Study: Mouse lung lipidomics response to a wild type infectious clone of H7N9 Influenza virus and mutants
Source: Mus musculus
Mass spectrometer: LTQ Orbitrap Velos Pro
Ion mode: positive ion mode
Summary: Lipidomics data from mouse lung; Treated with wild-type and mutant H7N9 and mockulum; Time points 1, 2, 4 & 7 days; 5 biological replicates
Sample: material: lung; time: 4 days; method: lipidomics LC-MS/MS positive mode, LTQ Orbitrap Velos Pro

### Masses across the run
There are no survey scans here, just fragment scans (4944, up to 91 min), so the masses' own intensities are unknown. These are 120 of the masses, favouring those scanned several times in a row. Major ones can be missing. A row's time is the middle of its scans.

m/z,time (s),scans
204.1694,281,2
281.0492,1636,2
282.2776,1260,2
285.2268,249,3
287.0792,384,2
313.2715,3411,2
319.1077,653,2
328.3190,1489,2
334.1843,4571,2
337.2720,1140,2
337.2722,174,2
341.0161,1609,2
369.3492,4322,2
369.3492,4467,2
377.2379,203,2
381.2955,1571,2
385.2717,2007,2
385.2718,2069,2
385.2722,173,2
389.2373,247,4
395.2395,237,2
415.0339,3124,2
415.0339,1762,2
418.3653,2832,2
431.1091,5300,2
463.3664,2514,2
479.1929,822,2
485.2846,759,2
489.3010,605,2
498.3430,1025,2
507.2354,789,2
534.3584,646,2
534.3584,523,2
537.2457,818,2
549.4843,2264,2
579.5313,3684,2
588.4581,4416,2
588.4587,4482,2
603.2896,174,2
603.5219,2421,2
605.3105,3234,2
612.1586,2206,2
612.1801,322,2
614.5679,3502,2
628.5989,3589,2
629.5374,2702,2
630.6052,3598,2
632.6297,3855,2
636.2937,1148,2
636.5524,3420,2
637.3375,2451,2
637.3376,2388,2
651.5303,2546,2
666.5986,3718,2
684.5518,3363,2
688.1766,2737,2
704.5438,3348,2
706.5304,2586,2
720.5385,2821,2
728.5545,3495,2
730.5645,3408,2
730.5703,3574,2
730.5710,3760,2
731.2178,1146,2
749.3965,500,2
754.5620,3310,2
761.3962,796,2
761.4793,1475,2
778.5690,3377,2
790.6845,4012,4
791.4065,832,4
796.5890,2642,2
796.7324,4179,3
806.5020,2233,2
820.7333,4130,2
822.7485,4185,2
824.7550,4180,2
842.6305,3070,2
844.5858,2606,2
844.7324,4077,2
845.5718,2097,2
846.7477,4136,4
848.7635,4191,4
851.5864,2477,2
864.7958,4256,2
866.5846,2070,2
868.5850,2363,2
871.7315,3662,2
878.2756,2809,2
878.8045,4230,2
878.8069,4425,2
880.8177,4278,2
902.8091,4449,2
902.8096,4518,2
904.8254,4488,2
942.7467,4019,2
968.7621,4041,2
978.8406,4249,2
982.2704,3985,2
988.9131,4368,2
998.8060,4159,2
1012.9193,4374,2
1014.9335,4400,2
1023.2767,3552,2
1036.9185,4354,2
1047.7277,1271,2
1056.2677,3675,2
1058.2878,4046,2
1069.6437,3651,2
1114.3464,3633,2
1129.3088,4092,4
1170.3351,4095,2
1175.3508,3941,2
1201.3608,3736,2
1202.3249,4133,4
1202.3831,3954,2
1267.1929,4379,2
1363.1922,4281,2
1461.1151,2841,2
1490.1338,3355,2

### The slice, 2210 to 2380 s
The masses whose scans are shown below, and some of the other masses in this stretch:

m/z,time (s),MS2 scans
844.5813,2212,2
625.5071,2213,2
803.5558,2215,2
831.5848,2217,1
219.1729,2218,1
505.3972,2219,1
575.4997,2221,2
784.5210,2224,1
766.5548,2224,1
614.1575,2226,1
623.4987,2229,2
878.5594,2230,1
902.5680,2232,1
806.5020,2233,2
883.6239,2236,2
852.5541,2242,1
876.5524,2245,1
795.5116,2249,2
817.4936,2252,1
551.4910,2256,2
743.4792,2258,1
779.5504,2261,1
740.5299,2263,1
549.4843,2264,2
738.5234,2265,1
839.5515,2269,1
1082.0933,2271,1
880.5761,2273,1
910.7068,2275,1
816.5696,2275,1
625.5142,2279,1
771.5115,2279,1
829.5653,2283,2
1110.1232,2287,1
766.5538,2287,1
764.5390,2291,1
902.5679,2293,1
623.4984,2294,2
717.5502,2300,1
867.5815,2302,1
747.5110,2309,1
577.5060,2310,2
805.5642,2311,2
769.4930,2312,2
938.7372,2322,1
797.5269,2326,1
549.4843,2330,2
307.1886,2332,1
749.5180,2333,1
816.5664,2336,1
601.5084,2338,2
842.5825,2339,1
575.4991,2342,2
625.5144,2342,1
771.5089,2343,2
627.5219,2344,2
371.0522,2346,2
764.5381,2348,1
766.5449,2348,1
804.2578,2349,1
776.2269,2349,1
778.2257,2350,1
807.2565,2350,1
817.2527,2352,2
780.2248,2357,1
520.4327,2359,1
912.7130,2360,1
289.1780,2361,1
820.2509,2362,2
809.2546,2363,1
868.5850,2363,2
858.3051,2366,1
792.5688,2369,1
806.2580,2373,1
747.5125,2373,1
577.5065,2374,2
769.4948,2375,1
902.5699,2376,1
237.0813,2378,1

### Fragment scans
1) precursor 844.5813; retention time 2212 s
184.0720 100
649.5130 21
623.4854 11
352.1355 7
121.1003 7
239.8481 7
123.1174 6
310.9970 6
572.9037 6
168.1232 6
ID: Best ion formula, uncertain: C49H83NO8P+. This scan alone may not settle the call. Estimated probability 0.66.
Peak assignments: 649.5130 C36H74O7P+; 184.0720 C5H15NO4P+; 121.1003 C9H13+

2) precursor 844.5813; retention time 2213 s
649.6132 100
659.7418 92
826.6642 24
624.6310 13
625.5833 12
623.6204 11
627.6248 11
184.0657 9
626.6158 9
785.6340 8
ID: Best ion formula, uncertain: C49H83NO8P+. This scan alone may not settle the call. Much of the strong signal is not assigned to this ion.

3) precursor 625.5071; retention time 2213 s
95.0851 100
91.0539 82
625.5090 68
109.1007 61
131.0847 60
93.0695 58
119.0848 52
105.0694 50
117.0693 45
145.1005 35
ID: Fragments with one fitting formula: 145.1005 C11H13+, 131.0847 C10H11+, 119.0848 C9H11+, 117.0693 C9H9+, 109.1007 C8H13+, 105.0694 C8H9+, 95.0851 C7H11+, 93.0695 C7H9+, 91.0539 C7H7+. Often a marker: 91.0539 (benzyl or tropylium); isomers are possible.

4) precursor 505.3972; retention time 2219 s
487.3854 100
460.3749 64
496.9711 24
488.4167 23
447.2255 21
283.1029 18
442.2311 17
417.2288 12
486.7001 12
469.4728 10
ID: Best ion formula, uncertain: C30H53N2O4+. Estimated probability 0.54.
Peak assignments: 487.3854 C30H51N2O3+; 460.3749 C29H50NO3+

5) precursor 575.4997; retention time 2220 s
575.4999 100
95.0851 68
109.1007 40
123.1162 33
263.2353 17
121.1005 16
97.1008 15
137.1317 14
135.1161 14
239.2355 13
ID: Ion formula C37H67O4+; adduct and structure open. Estimated probability 0.99.
Peak assignments: 575.4999 precursor; 263.2353 C18H31O+; 239.2355 C16H31O+; 137.1317 C10H17+; 135.1161 C10H15+; 123.1162 C9H15+; 121.1005 C9H13+; 109.1007 C8H13+; 97.1008 C7H13+; 95.0851 C7H11+

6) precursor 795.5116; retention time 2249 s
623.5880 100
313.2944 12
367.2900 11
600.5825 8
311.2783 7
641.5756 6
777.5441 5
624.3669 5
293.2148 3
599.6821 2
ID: Ion formula C44H76O10P+; adduct and structure open. This scan alone may not settle the call. Much of the strong signal is not assigned to this ion.

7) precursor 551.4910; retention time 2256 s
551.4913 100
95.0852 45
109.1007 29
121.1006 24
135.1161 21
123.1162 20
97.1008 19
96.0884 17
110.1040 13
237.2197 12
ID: Fragments with one fitting formula: 135.1161 C10H15+, 123.1162 C9H15+, 121.1006 C9H13+, 109.1007 C8H13+, 97.1008 C7H13+, 95.0852 C7H11+.

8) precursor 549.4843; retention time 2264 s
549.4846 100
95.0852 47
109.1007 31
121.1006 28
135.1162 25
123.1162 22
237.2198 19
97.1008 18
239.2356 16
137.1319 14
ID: Ion formula C35H65O4+; adduct and structure open. Estimated probability 0.99. Class: Glycerolipids.
Peak assignments: 549.4846 precursor; 239.2356 C16H31O+; 237.2198 C16H29O+; 137.1319 C10H17+; 135.1162 C10H15+; 123.1162 C9H15+; 121.1006 C9H13+; 109.1007 C8H13+; 97.1008 C7H13+; 95.0852 C7H11+

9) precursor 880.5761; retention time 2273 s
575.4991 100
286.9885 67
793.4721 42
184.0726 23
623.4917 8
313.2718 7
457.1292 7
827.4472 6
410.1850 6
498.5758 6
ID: Best ion formula, uncertain: C47H83N3O10P+. This ion alone may not settle the call. Estimated probability 0.51.
Peak assignments: 793.4721 C42H70N2O10P+; 313.2718 C19H37O3+; 184.0726 C5H15NO4P+

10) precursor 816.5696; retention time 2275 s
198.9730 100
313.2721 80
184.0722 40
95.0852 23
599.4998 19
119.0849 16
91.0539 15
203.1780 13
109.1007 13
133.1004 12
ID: Best ion formula, uncertain: C44H83NO10P+. The call may need more than this one scan. Estimated probability 0.61.
Peak assignments: 599.4998 C39H67O4+; 313.2721 C19H37O3+; 203.1780 C15H23+; 184.0722 C5H15NO4P+; 133.1004 C10H13+; 119.0849 C9H11+; 109.1007 C8H13+; 95.0852 C7H11+; 91.0539 C7H7+

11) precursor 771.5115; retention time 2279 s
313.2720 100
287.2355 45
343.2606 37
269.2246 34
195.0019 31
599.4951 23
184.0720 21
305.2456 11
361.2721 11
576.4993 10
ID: C42H76O10P+; most likely C42H75O10P as [M+H]+. No structure assigned. Estimated probability 0.88.
Peak assignments: 361.2721 C23H37O3+; 343.2606 C23H35O2+; 313.2720 C19H37O3+; 305.2456 C20H33O2+; 287.2355 C20H31O+; 269.2246 C20H29+

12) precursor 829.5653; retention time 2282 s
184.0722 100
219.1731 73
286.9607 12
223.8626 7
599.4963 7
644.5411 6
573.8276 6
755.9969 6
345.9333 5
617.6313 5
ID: Tentatively the lipid PC 36:5;O2 (C44H78NO10P, [M+NH4]+). This scan alone may not settle the call. Estimated probability 0.70.
Peak assignments: 644.5411 C37H74NO7+; 617.6313 C41H81N2O+; 599.4963 C34H67N2O6+; 219.1731 C15H23O+; 184.0722 C5H15NO4P+

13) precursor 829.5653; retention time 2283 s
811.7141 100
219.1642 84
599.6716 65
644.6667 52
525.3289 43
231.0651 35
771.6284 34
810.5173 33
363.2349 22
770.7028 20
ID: Best ion formula, uncertain: C44H82N2O10P+. This scan alone may not settle the call.

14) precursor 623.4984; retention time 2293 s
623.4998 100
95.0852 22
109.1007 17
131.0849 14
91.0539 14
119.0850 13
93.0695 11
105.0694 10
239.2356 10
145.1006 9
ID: C41H67O4+; most likely C41H68O5 as [M+H-H2O]+. No structure assigned. Estimated probability 0.96. Class: Glycerolipids.
Peak assignments: 623.4998 precursor; 239.2356 C16H31O+; 145.1006 C11H13+; 131.0849 C10H11+; 119.0850 C9H11+; 109.1007 C8H13+; 105.0694 C8H9+; 95.0852 C7H11+; 93.0695 C7H9+; 91.0539 C7H7+

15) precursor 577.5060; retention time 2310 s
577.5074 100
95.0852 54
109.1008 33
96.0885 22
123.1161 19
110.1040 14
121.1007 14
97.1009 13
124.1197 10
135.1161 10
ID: Fragments with one fitting formula: 135.1161 C10H15+, 123.1161 C9H15+, 121.1007 C9H13+, 109.1008 C8H13+, 97.1009 C7H13+, 95.0852 C7H11+.

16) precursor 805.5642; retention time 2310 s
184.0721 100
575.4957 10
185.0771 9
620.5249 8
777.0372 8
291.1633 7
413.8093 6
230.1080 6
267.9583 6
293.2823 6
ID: C42H82N2O10P+; most likely C42H78NO10P as [M+NH4]+. No structure assigned. Estimated probability 0.72.
Peak assignments: 575.4957 C32H67N2O6+; 293.2823 C20H37O+; 184.0721 C5H15NO4P+

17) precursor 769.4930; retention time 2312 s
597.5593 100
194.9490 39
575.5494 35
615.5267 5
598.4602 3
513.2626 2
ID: Ion formula C40H75NaO10P+; adduct and structure open. This scan alone may not settle the call.

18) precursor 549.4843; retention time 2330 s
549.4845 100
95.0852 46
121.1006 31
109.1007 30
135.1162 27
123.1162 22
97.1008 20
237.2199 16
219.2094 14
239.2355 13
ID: Ion formula C35H65O4+; adduct and structure open. Estimated probability 0.99.
Peak assignments: 549.4845 precursor; 239.2355 C16H31O+; 237.2199 C16H29O+; 219.2094 C16H27+; 135.1162 C10H15+; 123.1162 C9H15+; 121.1006 C9H13+; 109.1007 C8H13+; 97.1008 C7H13+; 95.0852 C7H11+

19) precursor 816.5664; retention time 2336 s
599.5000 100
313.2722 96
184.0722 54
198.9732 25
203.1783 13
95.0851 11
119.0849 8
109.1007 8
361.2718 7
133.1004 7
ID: Fragments with one fitting formula: 133.1004 C10H13+, 119.0849 C9H11+, 109.1007 C8H13+, 95.0851 C7H11+.

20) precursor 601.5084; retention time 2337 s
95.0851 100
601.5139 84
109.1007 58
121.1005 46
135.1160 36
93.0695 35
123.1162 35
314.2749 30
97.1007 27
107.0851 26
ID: Fragments with one fitting formula: 135.1160 C10H15+, 123.1162 C9H15+, 121.1005 C9H13+, 109.1007 C8H13+, 107.0851 C8H11+, 97.1007 C7H13+, 95.0851 C7H11+, 93.0695 C7H9+. Ranked ion formulas (unconfirmed): C38H69N2OS+ 0.09.

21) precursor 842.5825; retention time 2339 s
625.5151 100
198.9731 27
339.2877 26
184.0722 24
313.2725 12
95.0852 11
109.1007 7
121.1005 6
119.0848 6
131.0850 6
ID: Fragments with one fitting formula: 131.0850 C10H11+, 121.1005 C9H13+, 119.0848 C9H11+, 109.1007 C8H13+, 95.0852 C7H11+.

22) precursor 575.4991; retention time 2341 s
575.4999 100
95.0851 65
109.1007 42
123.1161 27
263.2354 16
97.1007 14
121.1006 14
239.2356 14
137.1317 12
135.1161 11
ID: Ion formula C37H67O4+; adduct and structure open. Estimated probability 0.99.
Peak assignments: 575.4999 precursor; 263.2354 C18H31O+; 239.2356 C16H31O+; 137.1317 C10H17+; 135.1161 C10H15+; 123.1161 C9H15+; 121.1006 C9H13+; 109.1007 C8H13+; 97.1007 C7H13+; 95.0851 C7H11+

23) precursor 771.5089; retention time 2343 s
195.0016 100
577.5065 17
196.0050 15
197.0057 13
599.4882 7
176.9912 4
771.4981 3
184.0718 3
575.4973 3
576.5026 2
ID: Best ion formula, uncertain: C40H77NaO10P+. Estimated probability 0.54.
Peak assignments: 195.0016 C3H9NaO6P+

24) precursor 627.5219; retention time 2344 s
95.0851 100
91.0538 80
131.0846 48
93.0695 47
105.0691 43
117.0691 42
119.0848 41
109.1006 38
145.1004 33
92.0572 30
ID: Best ion formula, uncertain: C41H69O4+.

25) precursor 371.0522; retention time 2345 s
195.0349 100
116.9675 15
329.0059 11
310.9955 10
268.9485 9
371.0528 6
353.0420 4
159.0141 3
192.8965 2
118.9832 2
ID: Reads as metal adduct ion. Estimated probability 0.78.

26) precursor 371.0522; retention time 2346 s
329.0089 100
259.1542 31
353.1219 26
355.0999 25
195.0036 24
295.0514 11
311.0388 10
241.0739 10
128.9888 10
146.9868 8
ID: Reads as metal adduct ion. This scan alone may not settle the call. Estimated probability 0.76.

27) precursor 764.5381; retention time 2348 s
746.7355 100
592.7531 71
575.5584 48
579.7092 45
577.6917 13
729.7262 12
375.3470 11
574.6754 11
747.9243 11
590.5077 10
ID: Best ion formula, uncertain: C40H79NO10P+. Much of the strong signal is not assigned to this ion.

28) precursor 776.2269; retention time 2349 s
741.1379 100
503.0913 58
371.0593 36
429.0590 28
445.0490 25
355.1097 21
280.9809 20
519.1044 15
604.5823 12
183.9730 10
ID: Reads as siloxane background ion. This scan alone may not settle the call. Estimated probability 0.93.

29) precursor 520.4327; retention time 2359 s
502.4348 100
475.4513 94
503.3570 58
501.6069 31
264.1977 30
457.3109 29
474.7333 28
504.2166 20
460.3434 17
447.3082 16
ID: Best ion formula, uncertain: C32H58NO4+. This scan alone may not settle the call. Much of the strong signal is not assigned to this ion.

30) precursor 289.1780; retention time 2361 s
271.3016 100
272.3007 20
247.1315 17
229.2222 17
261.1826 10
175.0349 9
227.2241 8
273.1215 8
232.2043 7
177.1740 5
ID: Best ion formula, uncertain: C18H25O3+. Much of the strong signal is not assigned to this ion.

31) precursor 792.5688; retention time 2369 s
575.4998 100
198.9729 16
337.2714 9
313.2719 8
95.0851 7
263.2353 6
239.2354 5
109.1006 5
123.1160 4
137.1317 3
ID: Best ion formula, uncertain: C42H83NO10P+.
Peak assignments: 575.4998 C37H67O4+; 337.2714 C21H37O3+; 313.2719 C19H37O3+; 263.2353 C18H31O+; 239.2354 C16H31O+; 123.1160 C9H15+; 109.1006 C8H13+; 95.0851 C7H11+

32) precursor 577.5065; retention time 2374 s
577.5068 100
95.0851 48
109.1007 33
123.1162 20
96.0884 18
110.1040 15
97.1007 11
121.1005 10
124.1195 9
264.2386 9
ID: Fragments with one fitting formula: 123.1162 C9H15+, 121.1005 C9H13+, 109.1007 C8H13+, 97.1007 C7H13+, 95.0851 C7H11+.

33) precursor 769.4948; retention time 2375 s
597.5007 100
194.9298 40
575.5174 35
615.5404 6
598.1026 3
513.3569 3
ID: Best ion formula, uncertain: C40H75NaO10P+. This ion alone may not settle the call.

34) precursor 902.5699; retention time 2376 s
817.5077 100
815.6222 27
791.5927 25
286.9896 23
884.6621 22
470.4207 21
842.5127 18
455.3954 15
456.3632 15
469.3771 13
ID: Best ion formula, uncertain: C47H85NO13P+. Estimated probability 0.52.
Peak assignments: 842.5127 C44H77NO12P+; 817.5077 C42H76NO12P+•; 469.3771 C28H54O3P+; 286.9896 C9H5NO10+•

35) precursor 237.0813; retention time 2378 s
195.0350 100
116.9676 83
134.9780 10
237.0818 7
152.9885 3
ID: Reads as inorganic or metal-containing ion. Estimated probability 0.93.

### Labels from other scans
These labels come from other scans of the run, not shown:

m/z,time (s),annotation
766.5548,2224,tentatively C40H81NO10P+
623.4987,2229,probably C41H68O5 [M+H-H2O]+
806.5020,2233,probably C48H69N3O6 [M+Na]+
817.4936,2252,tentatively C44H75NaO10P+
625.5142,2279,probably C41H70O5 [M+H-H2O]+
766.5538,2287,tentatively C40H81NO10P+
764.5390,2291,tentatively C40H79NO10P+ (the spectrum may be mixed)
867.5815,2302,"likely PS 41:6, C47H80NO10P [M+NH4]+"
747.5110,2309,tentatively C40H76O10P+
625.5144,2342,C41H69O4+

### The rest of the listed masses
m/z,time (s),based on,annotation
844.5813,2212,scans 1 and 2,tentatively C49H83NO8P+
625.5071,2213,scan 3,unlabelled
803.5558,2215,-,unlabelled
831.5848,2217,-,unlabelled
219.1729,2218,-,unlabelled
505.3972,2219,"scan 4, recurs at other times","tentatively C30H53N2O4+ (perhaps background, or a peak's tail)"
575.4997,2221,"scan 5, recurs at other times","C37H67O4+ (perhaps background, or a peak's tail)"
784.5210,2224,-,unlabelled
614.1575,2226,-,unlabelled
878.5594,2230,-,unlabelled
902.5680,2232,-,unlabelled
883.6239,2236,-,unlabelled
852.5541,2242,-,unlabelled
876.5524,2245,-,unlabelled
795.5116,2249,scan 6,probably C44H76O10P+ (the spectrum may be mixed)
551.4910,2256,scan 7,unlabelled
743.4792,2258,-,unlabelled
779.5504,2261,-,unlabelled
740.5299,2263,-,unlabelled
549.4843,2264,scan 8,C35H65O4+
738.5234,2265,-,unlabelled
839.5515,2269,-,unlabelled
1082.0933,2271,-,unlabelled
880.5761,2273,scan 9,tentatively C47H83N3O10P+
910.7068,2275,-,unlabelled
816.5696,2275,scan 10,tentatively C44H83NO10P+
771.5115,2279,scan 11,probably C42H75O10P [M+H]+
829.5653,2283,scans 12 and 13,"tentatively PC 36:5;O2, C44H78NO10P [M+NH4]+"
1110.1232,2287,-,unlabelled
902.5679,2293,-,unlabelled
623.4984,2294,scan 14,probably C41H68O5 [M+H-H2O]+
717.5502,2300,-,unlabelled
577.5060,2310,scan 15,unlabelled
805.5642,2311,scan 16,probably C42H78NO10P [M+NH4]+
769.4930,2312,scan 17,probably C40H75NaO10P+
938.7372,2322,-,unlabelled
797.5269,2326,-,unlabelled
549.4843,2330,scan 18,C35H65O4+
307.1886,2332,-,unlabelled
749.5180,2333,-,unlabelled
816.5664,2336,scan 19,unlabelled
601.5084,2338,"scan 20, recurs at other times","unlabelled (perhaps background, or a peak's tail)"
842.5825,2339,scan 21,unlabelled
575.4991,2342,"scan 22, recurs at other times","C37H67O4+ (perhaps background, or a peak's tail)"
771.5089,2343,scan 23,tentatively C40H77NaO10P+
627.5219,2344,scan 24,perhaps an isotope peak of C41H69O4+
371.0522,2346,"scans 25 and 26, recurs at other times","probably a metal adduct ion (perhaps background, or a peak's tail)"
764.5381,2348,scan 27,tentatively C40H79NO10P+ (the spectrum may be mixed)
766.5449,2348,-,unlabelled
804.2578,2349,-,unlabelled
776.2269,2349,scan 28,probably a siloxane background ion
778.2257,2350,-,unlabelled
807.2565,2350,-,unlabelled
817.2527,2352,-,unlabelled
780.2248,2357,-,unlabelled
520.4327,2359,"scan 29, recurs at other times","tentatively C32H58NO4+ (the spectrum may be mixed) (perhaps background, or a peak's tail)"
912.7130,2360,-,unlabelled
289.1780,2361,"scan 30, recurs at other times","tentatively C18H25O3+ (the spectrum may be mixed) (perhaps background, or a peak's tail)"
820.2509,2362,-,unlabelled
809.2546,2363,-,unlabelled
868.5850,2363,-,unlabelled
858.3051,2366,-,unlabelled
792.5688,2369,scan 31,tentatively C42H83NO10P+
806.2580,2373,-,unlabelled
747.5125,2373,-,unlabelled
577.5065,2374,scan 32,unlabelled
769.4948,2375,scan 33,tentatively C40H75NaO10P+
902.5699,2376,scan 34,tentatively C47H85NO13P+
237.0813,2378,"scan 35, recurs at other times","probably an inorganic or metal-containing ion (perhaps background, or a peak's tail)"